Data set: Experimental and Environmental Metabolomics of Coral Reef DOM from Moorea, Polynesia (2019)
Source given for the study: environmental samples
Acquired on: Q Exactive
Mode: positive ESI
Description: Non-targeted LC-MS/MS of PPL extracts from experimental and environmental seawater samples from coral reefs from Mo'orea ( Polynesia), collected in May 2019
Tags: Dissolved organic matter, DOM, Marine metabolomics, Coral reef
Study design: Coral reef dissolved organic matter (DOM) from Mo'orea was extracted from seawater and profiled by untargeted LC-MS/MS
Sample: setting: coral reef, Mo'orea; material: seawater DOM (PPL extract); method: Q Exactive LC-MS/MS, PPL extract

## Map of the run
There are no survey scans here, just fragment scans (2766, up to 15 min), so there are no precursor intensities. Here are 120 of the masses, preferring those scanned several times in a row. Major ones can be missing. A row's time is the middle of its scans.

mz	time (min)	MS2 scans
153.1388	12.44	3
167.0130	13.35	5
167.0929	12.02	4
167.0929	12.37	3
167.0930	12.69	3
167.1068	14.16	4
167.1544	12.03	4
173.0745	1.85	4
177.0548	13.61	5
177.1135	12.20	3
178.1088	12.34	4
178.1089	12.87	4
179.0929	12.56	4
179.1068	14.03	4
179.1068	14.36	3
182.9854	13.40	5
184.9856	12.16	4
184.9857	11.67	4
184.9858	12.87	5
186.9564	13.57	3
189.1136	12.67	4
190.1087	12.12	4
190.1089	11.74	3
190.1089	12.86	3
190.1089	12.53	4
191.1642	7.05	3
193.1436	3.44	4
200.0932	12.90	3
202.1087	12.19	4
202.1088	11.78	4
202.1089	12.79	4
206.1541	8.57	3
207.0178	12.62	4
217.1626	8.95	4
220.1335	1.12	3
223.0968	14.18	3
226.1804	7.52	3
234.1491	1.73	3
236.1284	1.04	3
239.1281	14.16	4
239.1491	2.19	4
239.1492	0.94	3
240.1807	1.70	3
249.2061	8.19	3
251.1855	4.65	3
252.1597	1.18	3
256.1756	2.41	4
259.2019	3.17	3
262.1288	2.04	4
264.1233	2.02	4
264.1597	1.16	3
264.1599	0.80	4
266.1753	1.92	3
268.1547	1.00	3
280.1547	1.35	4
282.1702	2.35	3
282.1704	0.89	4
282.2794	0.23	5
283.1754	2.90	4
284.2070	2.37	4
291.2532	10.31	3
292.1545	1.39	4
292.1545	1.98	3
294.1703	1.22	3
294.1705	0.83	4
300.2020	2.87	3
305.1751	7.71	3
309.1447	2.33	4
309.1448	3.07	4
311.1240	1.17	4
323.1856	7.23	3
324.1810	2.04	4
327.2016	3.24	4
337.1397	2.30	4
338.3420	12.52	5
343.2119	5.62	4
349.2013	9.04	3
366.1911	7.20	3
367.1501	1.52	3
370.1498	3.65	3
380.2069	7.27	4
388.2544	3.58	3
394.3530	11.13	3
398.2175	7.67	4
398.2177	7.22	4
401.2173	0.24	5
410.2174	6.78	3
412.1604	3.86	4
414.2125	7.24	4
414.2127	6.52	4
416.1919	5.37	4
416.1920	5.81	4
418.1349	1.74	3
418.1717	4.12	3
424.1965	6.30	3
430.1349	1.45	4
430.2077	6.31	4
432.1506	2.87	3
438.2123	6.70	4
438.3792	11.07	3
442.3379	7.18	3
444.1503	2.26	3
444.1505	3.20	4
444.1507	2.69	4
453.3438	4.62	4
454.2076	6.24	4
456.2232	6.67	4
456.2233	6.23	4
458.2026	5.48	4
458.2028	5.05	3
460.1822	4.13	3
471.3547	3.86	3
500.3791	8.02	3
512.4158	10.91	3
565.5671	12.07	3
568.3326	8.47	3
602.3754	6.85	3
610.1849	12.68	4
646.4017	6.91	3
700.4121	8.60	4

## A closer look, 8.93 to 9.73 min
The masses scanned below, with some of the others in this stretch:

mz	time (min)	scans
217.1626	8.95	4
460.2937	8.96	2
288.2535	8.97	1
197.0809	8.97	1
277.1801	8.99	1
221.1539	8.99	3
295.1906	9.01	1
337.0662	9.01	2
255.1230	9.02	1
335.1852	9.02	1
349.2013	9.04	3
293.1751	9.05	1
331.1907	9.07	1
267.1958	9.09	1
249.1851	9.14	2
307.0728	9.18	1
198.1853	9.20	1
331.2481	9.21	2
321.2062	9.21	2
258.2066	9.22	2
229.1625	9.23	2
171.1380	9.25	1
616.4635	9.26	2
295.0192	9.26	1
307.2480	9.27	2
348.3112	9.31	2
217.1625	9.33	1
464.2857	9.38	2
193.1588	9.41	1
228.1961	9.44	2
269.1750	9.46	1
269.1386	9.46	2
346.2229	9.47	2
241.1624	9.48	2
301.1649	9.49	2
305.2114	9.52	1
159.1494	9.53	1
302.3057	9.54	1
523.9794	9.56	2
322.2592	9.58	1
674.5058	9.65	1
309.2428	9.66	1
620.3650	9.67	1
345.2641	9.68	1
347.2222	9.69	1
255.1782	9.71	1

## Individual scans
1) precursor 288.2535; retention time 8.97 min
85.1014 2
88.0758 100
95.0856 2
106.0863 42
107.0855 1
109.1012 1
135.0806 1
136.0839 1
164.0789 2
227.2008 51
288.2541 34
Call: Putatively Lauryl diethanolamide (C16H33NO3, [M+H]+): CCCCCCCCCCCC(=O)N(CCO)CCO The spectrum does not place double bonds or branches. (Lipids and lipid-like molecules > Fatty Acyls).
Annotated peaks: 288.2541 C16H34NO3+ (precursor) | 227.2008 C14H27O2+ (loss of C2H7NO) | 109.1012 C8H13+ | 106.0863 C4H12NO2+ (loss of C12H22O) | 95.0856 C7H11+ | 88.0758 C4H10NO+ | 85.1014 C6H13+

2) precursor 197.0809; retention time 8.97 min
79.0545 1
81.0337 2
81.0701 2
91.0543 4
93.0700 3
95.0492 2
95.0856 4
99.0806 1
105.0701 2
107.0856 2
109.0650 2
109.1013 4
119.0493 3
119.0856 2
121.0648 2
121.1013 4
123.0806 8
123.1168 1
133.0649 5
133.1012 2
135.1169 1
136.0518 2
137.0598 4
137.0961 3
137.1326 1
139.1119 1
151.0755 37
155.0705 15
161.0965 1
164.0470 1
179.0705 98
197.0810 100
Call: Level 2: Xanthoxylin | C10H12O4 | [M+H]+ | COc1cc(O)c(C(C)=O)c(OC)c1. Compound class: Organic oxygen compounds / Organooxygen compounds.
Annotated peaks: 197.0810 C10H13O4+ (precursor) | 179.0705 C10H11O3+ (loss of H2O) | 155.0705 C8H11O3+ (loss of C2H2O) | 151.0755 C9H11O2+ (loss of CH2O2) | 137.0598 C8H9O2+ (loss of C2H4O2) | 133.0649 C9H9O+ (loss of CH2O2 + H2O) | 123.0806 C8H11O+ (loss of C2H2O3) | 121.0648 C8H9O+ (loss of C2H4O3) | 119.0493 C8H7O+ (loss of C2H6O3) | 109.0650 C7H9O+ (loss of C3H4O3) | 95.0492 C6H7O+ (loss of C4H6O3) | 93.0700 C7H9+ (loss of C3H4O4) | 91.0543 C7H7+ (loss of C3H6O4) | 81.0337 C5H5O+ (loss of C5H8O3)

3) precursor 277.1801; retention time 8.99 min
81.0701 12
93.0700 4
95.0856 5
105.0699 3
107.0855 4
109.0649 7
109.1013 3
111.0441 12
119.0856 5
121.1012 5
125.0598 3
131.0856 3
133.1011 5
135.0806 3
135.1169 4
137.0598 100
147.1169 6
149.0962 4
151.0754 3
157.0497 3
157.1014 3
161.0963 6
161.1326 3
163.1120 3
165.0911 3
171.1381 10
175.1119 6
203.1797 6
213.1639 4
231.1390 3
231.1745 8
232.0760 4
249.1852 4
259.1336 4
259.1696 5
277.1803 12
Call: Composition C17H25O3+; not identified further. Estimated probability 1.00.
Annotated peaks: 277.1803 C17H25O3+ (precursor) | 259.1696 C17H23O2+ (loss of H2O) | 249.1852 C16H25O2+ (loss of CO) | 231.1745 C16H23O+ (loss of CH2O2) | 203.1797 C15H23+ (loss of C2H2O3) | 175.1119 C12H15O+ (loss of C5H10O2) | 171.1381 C10H19O2+ (loss of C7H6O) | 161.0963 C11H13O+ (loss of C6H12O2) | 149.0962 C10H13O+ (loss of C7H12O2) | 147.1169 C11H15+ (loss of C6H10O3) | 137.0598 C8H9O2+ (loss of C9H16O) | 135.1169 C10H15+ (loss of C7H10O3) | 133.1011 C10H13+ (loss of C7H12O3) | 121.1012 C9H13+ (loss of C8H12O3) | 119.0856 C9H11+ (loss of C8H14O3) | 111.0441 C6H7O2+ (loss of C11H18O) | 109.0649 C7H9O+ (loss of C10H16O2) | 107.0855 C8H11+ (loss of C9H14O3) | 95.0856 C7H11+ (loss of C10H14O3) | 81.0701 C6H9+ (loss of C11H16O3)

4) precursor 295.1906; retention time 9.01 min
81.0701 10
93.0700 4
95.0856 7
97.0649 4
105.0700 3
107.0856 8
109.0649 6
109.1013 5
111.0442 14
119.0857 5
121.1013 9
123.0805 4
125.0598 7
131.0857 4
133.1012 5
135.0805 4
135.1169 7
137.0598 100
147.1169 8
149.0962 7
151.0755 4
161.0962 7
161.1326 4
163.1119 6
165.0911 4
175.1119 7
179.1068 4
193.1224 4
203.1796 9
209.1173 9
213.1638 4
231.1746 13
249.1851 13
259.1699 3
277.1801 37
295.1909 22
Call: Composition C17H27O4+; not identified further. Estimated probability 0.99.
Annotated peaks: 295.1909 C17H27O4+ (precursor) | 277.1801 C17H25O3+ (loss of H2O) | 249.1851 C16H25O2+ (loss of CH2O2) | 231.1746 C16H23O+ (loss of CH2O2 + H2O) | 213.1638 C16H21+ | 209.1173 C12H17O3+ (loss of C5H10O) | 203.1796 C15H23+ (loss of C2H4O4) | 179.1068 C11H15O2+ (loss of C6H12O2) | 175.1119 C12H15O+ (loss of C5H12O3) | 165.0911 C10H13O2+ (loss of C7H14O2) | 163.1119 C11H15O+ (loss of C6H12O3) | 161.0962 C11H13O+ (loss of C6H14O3) | 149.0962 C10H13O+ (loss of C7H14O3) | 147.1169 C11H15+ (loss of C6H12O4) | 137.0598 C8H9O2+ (loss of C9H18O2) | 135.1169 C10H15+ (loss of C7H12O4) | 133.1012 C10H13+ (loss of C7H14O4) | 131.0857 C10H11+ (loss of C7H16O4) | 125.0598 C7H9O2+ (loss of C10H18O2) | 123.0805 C8H11O+ (loss of C9H16O3) | 121.1013 C9H13+ (loss of C8H14O4) | 119.0857 C9H11+ (loss of C8H16O4) | 111.0442 C6H7O2+ (loss of C11H20O2) | 109.1013 C8H13+ (loss of C9H14O4) | 109.0649 C7H9O+ (loss of C10H18O3) | 107.0856 C8H11+ (loss of C9H16O4) | 97.0649 C6H9O+ (loss of C11H18O3) | 95.0856 C7H11+ | 93.0700 C7H9+ | 81.0701 C6H9+

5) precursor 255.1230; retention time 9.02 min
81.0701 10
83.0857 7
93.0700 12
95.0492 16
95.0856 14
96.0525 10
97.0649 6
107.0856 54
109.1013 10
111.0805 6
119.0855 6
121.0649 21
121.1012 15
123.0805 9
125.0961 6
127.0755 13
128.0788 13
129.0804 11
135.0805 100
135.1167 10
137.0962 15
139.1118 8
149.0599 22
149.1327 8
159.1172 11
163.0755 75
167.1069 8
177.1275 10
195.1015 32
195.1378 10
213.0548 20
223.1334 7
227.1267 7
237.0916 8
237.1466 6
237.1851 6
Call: Composition C13H19O5+; not identified further. Estimated probability 1.00.
Annotated peaks: 195.1015 C11H15O3+ (loss of C2H4O2) | 177.1275 C12H17O+ (loss of CH2O4) | 167.1069 C10H15O2+ (loss of C3H4O3) | 163.0755 C10H11O2+ (loss of C3H8O3) | 159.1172 C12H15+ (loss of CH4O5) | 149.1327 C11H17+ (loss of C2H2O5) | 149.0599 C9H9O2+ (loss of C4H10O3) | 139.1118 C9H15O+ (loss of C4H4O4) | 137.0962 C9H13O+ (loss of C4H6O4) | 135.1167 C10H15+ (loss of C3H4O5) | 135.0805 C9H11O+ (loss of C4H8O4) | 127.0755 C7H11O2+ (loss of C6H8O3) | 125.0961 C8H13O+ (loss of C5H6O4) | 123.0805 C8H11O+ (loss of C5H8O4) | 121.1012 C9H13+ (loss of C4H6O5) | 121.0649 C8H9O+ (loss of C5H10O4) | 119.0855 C9H11+ (loss of C4H8O5) | 111.0805 C7H11O+ (loss of C6H8O4) | 109.1013 C8H13+ (loss of C5H6O5) | 107.0856 C8H11+ (loss of C5H8O5) | 97.0649 C6H9O+ (loss of C7H10O4) | 95.0856 C7H11+ (loss of C6H8O5) | 95.0492 C6H7O+ (loss of C7H12O4) | 93.0700 C7H9+ (loss of C6H10O5) | 83.0857 C6H11+ (loss of C7H8O5) | 81.0701 C6H9+ (loss of C7H10O5)

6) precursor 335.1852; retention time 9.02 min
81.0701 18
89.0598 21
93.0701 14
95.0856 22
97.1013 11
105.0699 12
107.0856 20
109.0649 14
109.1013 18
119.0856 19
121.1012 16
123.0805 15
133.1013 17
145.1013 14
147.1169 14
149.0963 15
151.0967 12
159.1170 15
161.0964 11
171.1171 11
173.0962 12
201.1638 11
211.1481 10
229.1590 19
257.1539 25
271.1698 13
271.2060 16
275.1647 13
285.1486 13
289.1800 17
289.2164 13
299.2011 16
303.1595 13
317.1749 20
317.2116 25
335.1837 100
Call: Composition C19H27O5+; not identified further. Estimated probability 1.00.
Annotated peaks: 335.1837 C19H27O5+ (precursor) | 317.1749 C19H25O4+ (loss of H2O) | 303.1595 C18H23O4+ (loss of CH4O) | 289.1800 C18H25O3+ (loss of CH2O2) | 285.1486 C18H21O3+ | 275.1647 C17H23O3+ (loss of C2H4O2) | 271.1698 C18H23O2+ (loss of CH2O2 + H2O) | 257.1539 C17H21O2+ (loss of C2H6O3) | 229.1590 C16H21O+ (loss of C3H6O4) | 211.1481 C16H19+ (loss of C3H8O5) | 201.1638 C15H21+ (loss of C4H6O5) | 173.0962 C12H13O+ (loss of C7H14O4) | 171.1171 C13H15+ (loss of C6H12O5) | 161.0964 C11H13O+ (loss of C8H14O4) | 159.1170 C12H15+ (loss of C7H12O5) | 151.0967 C6H15O4+ (loss of C13H12O) | 149.0963 C10H13O+ (loss of C9H14O4) | 147.1169 C11H15+ (loss of C8H12O5) | 145.1013 C11H13+ (loss of C8H14O5) | 133.1013 C10H13+ | 123.0805 C8H11O+ | 121.1012 C9H13+ | 119.0856 C9H11+ | 109.1013 C8H13+ | 109.0649 C7H9O+ | 107.0856 C8H11+ | 105.0699 C8H9+ | 97.1013 C7H13+ | 95.0856 C7H11+ | 93.0701 C7H9+ | 81.0701 C6H9+

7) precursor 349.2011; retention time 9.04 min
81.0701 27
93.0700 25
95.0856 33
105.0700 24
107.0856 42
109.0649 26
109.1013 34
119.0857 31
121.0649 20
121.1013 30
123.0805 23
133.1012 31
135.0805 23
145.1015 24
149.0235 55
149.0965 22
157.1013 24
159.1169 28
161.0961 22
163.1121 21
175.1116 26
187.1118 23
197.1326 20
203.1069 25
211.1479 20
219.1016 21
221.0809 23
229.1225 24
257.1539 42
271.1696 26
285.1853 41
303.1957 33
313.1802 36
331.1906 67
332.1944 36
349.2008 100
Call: Likely formula C20H28O5 ([M+H]+, ion C20H29O5+). Estimated probability 0.76.
Annotated peaks: 349.2008 C20H29O5+ (precursor) | 331.1906 C20H27O4+ (loss of H2O) | 313.1802 C20H25O3+ (loss of 2 H2O) | 303.1957 C19H27O3+ (loss of CH2O2) | 285.1853 C19H25O2+ (loss of CH2O2 + H2O) | 271.1696 C18H23O2+ (loss of C2H6O3) | 257.1539 C17H21O2+ (loss of C3H8O3) | 229.1225 C15H17O2+ (loss of C5H12O3) | 221.0809 C12H13O4+ (loss of C8H16O) | 219.1016 C13H15O3+ (loss of C7H14O2) | 211.1479 C16H19+ (loss of C4H10O5) | 203.1069 C13H15O2+ (loss of C7H14O3) | 197.1326 C15H17+ (loss of C5H12O5) | 187.1118 C13H15O+ (loss of C7H14O4) | 175.1116 C12H15O+ (loss of C8H14O4) | 163.1121 C11H15O+ (loss of C9H14O4) | 161.0961 C11H13O+ (loss of C9H16O4) | 159.1169 C12H15+ (loss of C8H14O5) | 157.1013 C12H13+ (loss of C8H16O5) | 149.0965 C10H13O+ | 149.0235 C8H5O3+ | 145.1015 C11H13+ | 135.0805 C9H11O+ | 133.1012 C10H13+ | 123.0805 C8H11O+ | 121.1013 C9H13+ | 121.0649 C8H9O+ | 119.0857 C9H11+ | 109.1013 C8H13+ | 109.0649 C7H9O+ | 107.0856 C8H11+ | 105.0700 C8H9+ | 95.0856 C7H11+ | 93.0700 C7H9+ | 81.0701 C6H9+

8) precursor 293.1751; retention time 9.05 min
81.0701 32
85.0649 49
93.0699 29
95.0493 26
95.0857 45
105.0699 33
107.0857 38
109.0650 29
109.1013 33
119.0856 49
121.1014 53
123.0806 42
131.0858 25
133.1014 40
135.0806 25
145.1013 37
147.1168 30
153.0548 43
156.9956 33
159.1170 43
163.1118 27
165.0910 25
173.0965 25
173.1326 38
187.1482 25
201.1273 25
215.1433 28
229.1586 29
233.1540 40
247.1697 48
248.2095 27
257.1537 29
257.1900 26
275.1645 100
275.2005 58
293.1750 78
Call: Composition C17H25O4+; not identified further. Estimated probability 0.99.
Annotated peaks: 293.1750 C17H25O4+ (precursor) | 275.1645 C17H23O3+ (loss of H2O) | 257.1537 C17H21O2+ (loss of 2 H2O) | 247.1697 C16H23O2+ (loss of CH2O2) | 233.1540 C15H21O2+ (loss of C2H4O2) | 229.1586 C16H21O+ (loss of CH2O2 + H2O) | 215.1433 C15H19O+ (loss of C2H6O3) | 201.1273 C14H17O+ (loss of C3H8O3) | 187.1482 C14H19+ (loss of C3H6O4) | 173.1326 C13H17+ (loss of C4H8O4) | 173.0965 C12H13O+ (loss of C5H12O3) | 165.0910 C10H13O2+ (loss of C7H12O2) | 163.1118 C11H15O+ (loss of C6H10O3) | 159.1170 C12H15+ (loss of C5H10O4) | 153.0548 C8H9O3+ (loss of C9H16O) | 147.1168 C11H15+ (loss of C6H10O4) | 145.1013 C11H13+ (loss of C6H12O4) | 135.0806 C9H11O+ (loss of C8H14O3) | 133.1014 C10H13+ (loss of C7H12O4) | 131.0858 C10H11+ (loss of C7H14O4) | 123.0806 C8H11O+ (loss of C9H14O3) | 121.1014 C9H13+ (loss of C8H12O4) | 119.0856 C9H11+ (loss of C8H14O4) | 109.1013 C8H13+ (loss of C9H12O4) | 109.0650 C7H9O+ (loss of C10H16O3) | 107.0857 C8H11+ (loss of C9H14O4) | 105.0699 C8H9+ (loss of C9H16O4) | 95.0857 C7H11+ (loss of C10H14O4) | 95.0493 C6H7O+ (loss of C11H18O3) | 93.0699 C7H9+ | 85.0649 C5H9O+ | 81.0701 C6H9+

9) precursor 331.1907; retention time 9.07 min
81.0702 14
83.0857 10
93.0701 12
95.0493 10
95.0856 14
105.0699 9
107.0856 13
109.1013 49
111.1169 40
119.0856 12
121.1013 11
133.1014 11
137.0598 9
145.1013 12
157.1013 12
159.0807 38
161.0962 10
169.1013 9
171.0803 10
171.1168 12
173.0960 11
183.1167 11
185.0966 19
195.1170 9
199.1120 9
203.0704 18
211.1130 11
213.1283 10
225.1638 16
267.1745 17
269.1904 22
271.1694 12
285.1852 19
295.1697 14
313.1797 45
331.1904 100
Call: Comes out with scan 7, and together they fit one molecule, C20H28O5, as [M+H]+ there and [M+H-H2O]+ here. The ion is then C20H27O4+.
Annotated peaks: 331.1904 C20H27O4+ (precursor) | 313.1797 C20H25O3+ (loss of H2O) | 295.1697 C20H23O2+ (loss of 2 H2O) | 285.1852 C19H25O2+ (loss of CH2O2) | 271.1694 C18H23O2+ (loss of C2H4O2) | 269.1904 C19H25O+ (loss of CH2O3) | 267.1745 C19H23O+ (loss of CH2O2 + H2O) | 225.1638 C17H21+ (loss of C3H6O4) | 213.1283 C15H17O+ (loss of C5H10O3) | 211.1130 C15H15O+ (loss of C5H12O3) | 203.0704 C12H11O3+ (loss of C8H16O) | 199.1120 C14H15O+ (loss of C6H12O3) | 195.1170 C15H15+ (loss of C5H12O4) | 185.0966 C13H13O+ (loss of C7H14O3) | 183.1167 C14H15+ (loss of C6H12O4) | 173.0960 C12H13O+ (loss of C8H14O3) | 171.1168 C13H15+ (loss of C7H12O4) | 171.0803 C12H11O+ (loss of C8H16O3) | 169.1013 C13H13+ (loss of C7H14O4) | 161.0962 C11H13O+ (loss of C9H14O3) | 159.0807 C11H11O+ (loss of C9H16O3) | 157.1013 C12H13+ (loss of C8H14O4) | 145.1013 C11H13+ (loss of C9H14O4) | 137.0598 C8H9O2+ (loss of C12H18O2) | 133.1014 C10H13+ (loss of C10H14O4) | 121.1013 C9H13+ | 119.0856 C9H11+ | 111.1169 C8H15+ | 109.1013 C8H13+ | 107.0856 C8H11+ | 105.0699 C8H9+ | 95.0856 C7H11+ | 95.0493 C6H7O+ | 93.0701 C7H9+ | 83.0857 C6H11+ | 81.0702 C6H9+

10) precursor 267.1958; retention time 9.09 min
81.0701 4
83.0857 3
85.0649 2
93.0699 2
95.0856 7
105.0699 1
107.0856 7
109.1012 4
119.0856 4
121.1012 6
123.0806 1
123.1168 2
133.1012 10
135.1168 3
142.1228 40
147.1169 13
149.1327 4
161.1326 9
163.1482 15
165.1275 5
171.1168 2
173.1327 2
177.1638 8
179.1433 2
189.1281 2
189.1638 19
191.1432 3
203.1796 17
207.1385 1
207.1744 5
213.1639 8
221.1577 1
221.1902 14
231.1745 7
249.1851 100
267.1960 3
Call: Likely formula C16H26O3 ([M+H]+, ion C16H27O3+). Estimated probability 0.95.
Annotated peaks: 267.1960 C16H27O3+ (precursor) | 249.1851 C16H25O2+ (loss of H2O) | 231.1745 C16H23O+ (loss of 2 H2O) | 221.1902 C15H25O+ (loss of CH2O2) | 213.1639 C16H21+ (loss of 3 H2O) | 207.1744 C14H23O+ (loss of C2H4O2) | 203.1796 C15H23+ (loss of CH2O2 + H2O) | 189.1638 C14H21+ (loss of C2H6O3) | 177.1638 C13H21+ (loss of C3H6O3) | 165.1275 C11H17O+ (loss of C5H10O2) | 163.1482 C12H19+ (loss of C4H8O3) | 161.1326 C12H17+ (loss of C4H10O3) | 147.1169 C11H15+ (loss of C5H12O3) | 133.1012 C10H13+ (loss of C6H14O3) | 121.1012 C9H13+ (loss of C7H14O3) | 119.0856 C9H11+ (loss of C7H16O3) | 107.0856 C8H11+ (loss of C8H16O3) | 95.0856 C7H11+ (loss of C9H16O3)

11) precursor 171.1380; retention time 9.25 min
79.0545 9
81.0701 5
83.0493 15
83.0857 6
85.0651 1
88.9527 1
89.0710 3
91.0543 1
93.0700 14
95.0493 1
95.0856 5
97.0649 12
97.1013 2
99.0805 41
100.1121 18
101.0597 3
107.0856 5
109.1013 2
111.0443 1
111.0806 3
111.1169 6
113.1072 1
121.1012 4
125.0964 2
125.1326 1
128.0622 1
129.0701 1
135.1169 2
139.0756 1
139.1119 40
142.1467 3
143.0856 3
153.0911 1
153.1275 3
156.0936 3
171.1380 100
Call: Likely formula C10H18O2 ([M+H]+, ion C10H19O2+). Estimated probability 0.96.
Annotated peaks: 171.1380 C10H19O2+ (precursor) | 153.1275 C10H17O+ (loss of H2O) | 139.1119 C9H15O+ (loss of CH4O) | 135.1169 C10H15+ (loss of 2 H2O) | 121.1012 C9H13+ | 111.1169 C8H15+ (loss of C2H4O2) | 111.0806 C7H11O+ (loss of C3H8O) | 109.1013 C8H13+ (loss of C2H6O2) | 107.0856 C8H11+ | 101.0597 C5H9O2+ (loss of C5H10) | 99.0805 C6H11O+ (loss of C4H8O) | 97.1013 C7H13+ (loss of C3H6O2) | 97.0649 C6H9O+ (loss of C4H10O) | 95.0856 C7H11+ (loss of C3H8O2) | 93.0700 C7H9+ | 83.0857 C6H11+ (loss of C4H8O2) | 83.0493 C5H7O+ (loss of C5H12O) | 81.0701 C6H9+ (loss of C4H10O2) | 79.0545 C6H7+

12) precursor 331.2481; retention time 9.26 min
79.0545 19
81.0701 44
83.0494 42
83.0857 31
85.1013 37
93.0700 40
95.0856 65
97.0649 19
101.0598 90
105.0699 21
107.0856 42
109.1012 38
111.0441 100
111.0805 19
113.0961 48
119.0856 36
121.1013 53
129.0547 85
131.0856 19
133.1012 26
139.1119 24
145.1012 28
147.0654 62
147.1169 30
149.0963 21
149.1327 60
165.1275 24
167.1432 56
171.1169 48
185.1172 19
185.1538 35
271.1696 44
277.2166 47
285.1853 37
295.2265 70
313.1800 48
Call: Likely formula C18H34O5 ([M+H]+, ion C18H35O5+). Estimated probability 0.94.
Annotated peaks: 295.2265 C18H31O3+ (loss of 2 H2O) | 277.2166 C18H29O2+ (loss of 3 H2O) | 185.1538 C11H21O2+ (loss of C7H14O3) | 185.1172 C10H17O3+ (loss of C8H18O2) | 171.1169 C13H15+ | 167.1432 C11H19O+ (loss of C7H16O4) | 165.1275 C11H17O+ | 149.1327 C11H17+ | 149.0963 C10H13O+ | 147.1169 C11H15+ | 147.0654 C6H11O4+ (loss of C12H24O) | 145.1012 C11H13+ | 139.1119 C9H15O+ (loss of C9H20O4) | 133.1012 C10H13+ | 131.0856 C10H11+ | 129.0547 C6H9O3+ | 121.1013 C9H13+ | 119.0856 C9H11+ | 113.0961 C7H13O+ | 111.0805 C7H11O+ | 111.0441 C6H7O2+ | 109.1012 C8H13+ | 107.0856 C8H11+ | 105.0699 C8H9+ | 101.0598 C5H9O2+ | 97.0649 C6H9O+ | 95.0856 C7H11+ | 93.0700 C7H9+ | 85.1013 C6H13+ | 83.0857 C6H11+ | 83.0494 C5H7O+ | 81.0701 C6H9+ | 79.0545 C6H7+

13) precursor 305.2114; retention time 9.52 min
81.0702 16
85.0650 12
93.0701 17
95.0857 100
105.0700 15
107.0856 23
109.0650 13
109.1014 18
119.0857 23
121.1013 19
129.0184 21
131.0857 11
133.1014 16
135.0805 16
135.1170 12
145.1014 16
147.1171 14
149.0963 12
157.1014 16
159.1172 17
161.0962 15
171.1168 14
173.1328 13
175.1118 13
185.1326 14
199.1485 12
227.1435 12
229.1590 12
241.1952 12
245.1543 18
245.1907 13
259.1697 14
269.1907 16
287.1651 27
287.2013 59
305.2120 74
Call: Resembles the [M+H]+ spectrum of parthenolide (C=C1C(=O)OC2C1CCC(C)=CCCC1(C)OC21, m/z 249.1485); the precursor differs by +C4H8. Formula C19H28O3, [M+H]+. The scaffold is a hypothesis.
Annotated peaks: 305.2120 C19H29O3+ (precursor) | 287.2013 C19H27O2+ (loss of H2O) | 269.1907 C19H25O+ (loss of 2 H2O) | 259.1697 C17H23O2+ (loss of C2H6O) | 245.1907 C17H25O+ (loss of C2H4O2) | 245.1543 C16H21O2+ (loss of C3H8O) | 241.1952 C18H25+ (loss of CH2O2 + H2O) | 229.1590 C16H21O+ (loss of C3H8O2) | 227.1435 C16H19O+ | 199.1485 C15H19+ (loss of C4H10O3) | 185.1326 C14H17+ (loss of C5H12O3) | 175.1118 C12H15O+ (loss of C7H14O2) | 173.1328 C13H17+ (loss of C6H12O3) | 171.1168 C13H15+ (loss of C6H14O3) | 161.0962 C11H13O+ (loss of C8H16O2) | 159.1172 C12H15+ (loss of C7H14O3) | 157.1014 C12H13+ (loss of C7H16O3) | 147.1171 C11H15+ (loss of C8H14O3) | 145.1014 C11H13+ (loss of C8H16O3) | 135.1170 C10H15+ (loss of C9H14O3) | 133.1014 C10H13+ (loss of C9H16O3) | 131.0857 C10H11+ (loss of C9H18O3) | 121.1013 C9H13+ (loss of C10H16O3) | 119.0857 C9H11+ (loss of C10H18O3) | 109.1014 C8H13+ (loss of C11H16O3) | 109.0650 C7H9O+ (loss of C12H20O2) | 107.0856 C8H11+ (loss of C11H18O3) | 105.0700 C8H9+ | 95.0857 C7H11+ | 93.0701 C7H9+ | 81.0702 C6H9+

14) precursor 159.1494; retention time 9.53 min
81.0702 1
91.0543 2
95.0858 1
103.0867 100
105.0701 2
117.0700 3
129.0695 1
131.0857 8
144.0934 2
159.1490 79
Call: Likely formula C8H18N2O ([M+H]+, ion C8H19N2O+). Estimated probability 1.00.
Ranked candidates for C8H18N2O [M+H]+: 0.21 N-Nitrosodibutylamine (NDBA), CCCCN(CCCC)N=O | 0.04 N,N-bis(2-methylpropyl)nitrous amide, CC(C)CN(CC(C)C)N=O | 0.75 none of these
Annotated peaks: 159.1490 C8H19N2O+ (precursor) | 103.0867 C4H11N2O+ (loss of C4H8)

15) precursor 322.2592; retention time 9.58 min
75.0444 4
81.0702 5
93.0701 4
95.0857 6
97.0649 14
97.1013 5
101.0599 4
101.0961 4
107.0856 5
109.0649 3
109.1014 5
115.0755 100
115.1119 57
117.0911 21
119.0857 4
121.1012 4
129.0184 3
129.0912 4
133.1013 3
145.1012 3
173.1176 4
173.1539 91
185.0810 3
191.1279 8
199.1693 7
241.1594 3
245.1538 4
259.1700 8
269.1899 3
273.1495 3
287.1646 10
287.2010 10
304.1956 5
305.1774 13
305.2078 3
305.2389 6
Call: Likely formula C16H32O5 ([M+NH4]+, ion C16H36NO5+). Estimated probability 0.90.
Annotated peaks: 191.1279 C9H19O4+ (loss of C7H17NO) | 173.1539 C10H21O2+ (loss of C6H15NO3) | 173.1176 C9H17O3+ | 117.0911 C6H13O2+ | 115.1119 C7H15O+ | 115.0755 C6H11O2+ | 109.1014 C8H13+ | 107.0856 C8H11+ | 101.0961 C6H13O+ | 97.1013 C7H13+ | 97.0649 C6H9O+ | 95.0857 C7H11+ | 81.0702 C6H9+ | 75.0444 C3H7O2+

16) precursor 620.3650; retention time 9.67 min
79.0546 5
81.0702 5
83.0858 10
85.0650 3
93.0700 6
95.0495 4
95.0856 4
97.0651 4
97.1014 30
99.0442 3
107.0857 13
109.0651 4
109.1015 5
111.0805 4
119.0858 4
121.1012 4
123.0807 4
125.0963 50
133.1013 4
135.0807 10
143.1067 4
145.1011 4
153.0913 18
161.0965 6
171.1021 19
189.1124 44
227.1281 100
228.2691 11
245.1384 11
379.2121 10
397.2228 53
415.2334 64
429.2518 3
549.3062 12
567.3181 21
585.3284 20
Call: Tentative composition C30H54NO12+.
Annotated peaks: 585.3284 C30H49O11+ (loss of H2O + NH3) | 567.3181 C30H47O10+ (loss of 2 H2O + NH3) | 549.3062 C30H45O9+ | 415.2334 C21H35O8+ | 397.2228 C21H33O7+ | 245.1384 C12H21O5+ | 228.2691 C15H34N+ | 227.1281 C12H19O4+ | 189.1124 C9H17O4+ | 171.1021 C9H15O3+ | 161.0965 C11H13O+ | 153.0913 C9H13O2+ | 143.1067 C8H15O2+ | 135.0807 C9H11O+ | 125.0963 C8H13O+ | 123.0807 C8H11O+ | 121.1012 C9H13+ | 111.0805 C7H11O+ | 109.1015 C8H13+ | 107.0857 C8H11+ | 97.1014 C7H13+ | 95.0856 C7H11+ | 95.0495 C6H7O+ | 93.0700 C7H9+ | 83.0858 C6H11+ | 81.0702 C6H9+ | 79.0546 C6H7+

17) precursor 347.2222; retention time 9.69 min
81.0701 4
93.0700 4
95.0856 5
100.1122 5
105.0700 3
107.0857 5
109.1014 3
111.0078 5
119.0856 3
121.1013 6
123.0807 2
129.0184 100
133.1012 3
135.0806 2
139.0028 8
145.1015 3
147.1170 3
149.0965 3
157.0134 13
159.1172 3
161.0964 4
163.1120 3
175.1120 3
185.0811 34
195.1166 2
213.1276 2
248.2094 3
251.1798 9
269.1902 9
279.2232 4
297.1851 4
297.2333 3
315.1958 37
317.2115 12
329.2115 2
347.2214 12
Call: Likely formula C21H30O4 ([M+H]+, ion C21H31O4+). Estimated probability 0.71.
Annotated peaks: 347.2214 C21H31O4+ (precursor) | 317.2115 C20H29O3+ (loss of CH2O) | 315.1958 C20H27O3+ (loss of CH4O) | 269.1902 C19H25O+ (loss of C2H6O3) | 251.1798 C19H23+ | 185.0811 C9H13O4+ (loss of C12H18) | 161.0964 C11H13O+ (loss of C10H18O3) | 129.0184 C5H5O4+ | 121.1013 C9H13+ | 111.0078 C5H3O3+ | 107.0857 C8H11+ | 95.0856 C7H11+ | 93.0700 C7H9+

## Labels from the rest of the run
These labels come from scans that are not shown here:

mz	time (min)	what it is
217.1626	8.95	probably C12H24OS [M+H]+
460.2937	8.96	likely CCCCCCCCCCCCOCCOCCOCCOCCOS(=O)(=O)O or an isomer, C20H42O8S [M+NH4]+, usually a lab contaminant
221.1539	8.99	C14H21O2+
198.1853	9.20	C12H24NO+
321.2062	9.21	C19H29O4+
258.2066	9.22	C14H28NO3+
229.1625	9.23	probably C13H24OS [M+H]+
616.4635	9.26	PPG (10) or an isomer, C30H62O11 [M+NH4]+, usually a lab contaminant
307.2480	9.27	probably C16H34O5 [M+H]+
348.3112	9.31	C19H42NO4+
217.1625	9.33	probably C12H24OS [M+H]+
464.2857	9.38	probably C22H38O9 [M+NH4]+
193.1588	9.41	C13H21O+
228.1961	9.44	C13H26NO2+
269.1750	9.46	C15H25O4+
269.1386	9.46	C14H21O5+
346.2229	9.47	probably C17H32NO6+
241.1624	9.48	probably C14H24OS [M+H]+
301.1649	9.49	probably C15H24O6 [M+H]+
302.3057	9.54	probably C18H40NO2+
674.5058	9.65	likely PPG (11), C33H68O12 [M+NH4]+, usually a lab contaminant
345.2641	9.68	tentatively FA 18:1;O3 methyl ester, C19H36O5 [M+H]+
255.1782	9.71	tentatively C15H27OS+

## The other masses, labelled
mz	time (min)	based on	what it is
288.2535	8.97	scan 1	putatively Lauryl diethanolamide or an isomer, C16H33NO3 [M+H]+, usually a lab contaminant
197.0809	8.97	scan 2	putatively Xanthoxylin, C10H12O4 [M+H]+
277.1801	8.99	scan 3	C17H25O3+
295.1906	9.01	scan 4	C17H27O4+
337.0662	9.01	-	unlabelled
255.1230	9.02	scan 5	C13H19O5+
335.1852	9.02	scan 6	C19H27O5+
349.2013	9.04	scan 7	probably C20H28O5 [M+H]+
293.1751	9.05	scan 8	C17H25O4+
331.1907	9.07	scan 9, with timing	probably [M+H-H2O]+ of the molecule that gives 349.2013 (C20H28O5)
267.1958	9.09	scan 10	probably C16H26O3 [M+H]+
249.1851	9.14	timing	probably [M+H-H2O]+ of the molecule that gives 267.1958 (C16H26O3)
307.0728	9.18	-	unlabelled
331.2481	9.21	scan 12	probably C18H34O5 [M+H]+
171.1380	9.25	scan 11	probably C10H18O2 [M+H]+
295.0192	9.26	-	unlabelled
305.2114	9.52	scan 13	probably C19H28O3 [M+H]+
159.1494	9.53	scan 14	probably C8H18N2O [M+H]+
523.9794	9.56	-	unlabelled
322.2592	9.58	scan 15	probably C16H32O5 [M+NH4]+
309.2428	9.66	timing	probably [M+H-2H2O]+ of the molecule that gives 345.2641 (tentatively FA 18:1;O3 methyl ester)
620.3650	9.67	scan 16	tentatively C30H54NO12+
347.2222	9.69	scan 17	probably C21H30O4 [M+H]+

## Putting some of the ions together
- At 9.04 min, 2 masses probably come from one molecule, C20H28O5: 349.2013 [M+H]+ and 331.1907 [M+H-H2O]+.
- At 9.09 min, 2 masses probably come from one molecule, C16H26O3: 267.1958 [M+H]+ and 249.1851 [M+H-H2O]+.
- At 9.68 min, 2 masses probably come from one molecule, tentatively FA 18:1;O3 methyl ester (C19H36O5): 345.2641 [M+H]+ and 309.2428 [M+H-2H2O]+.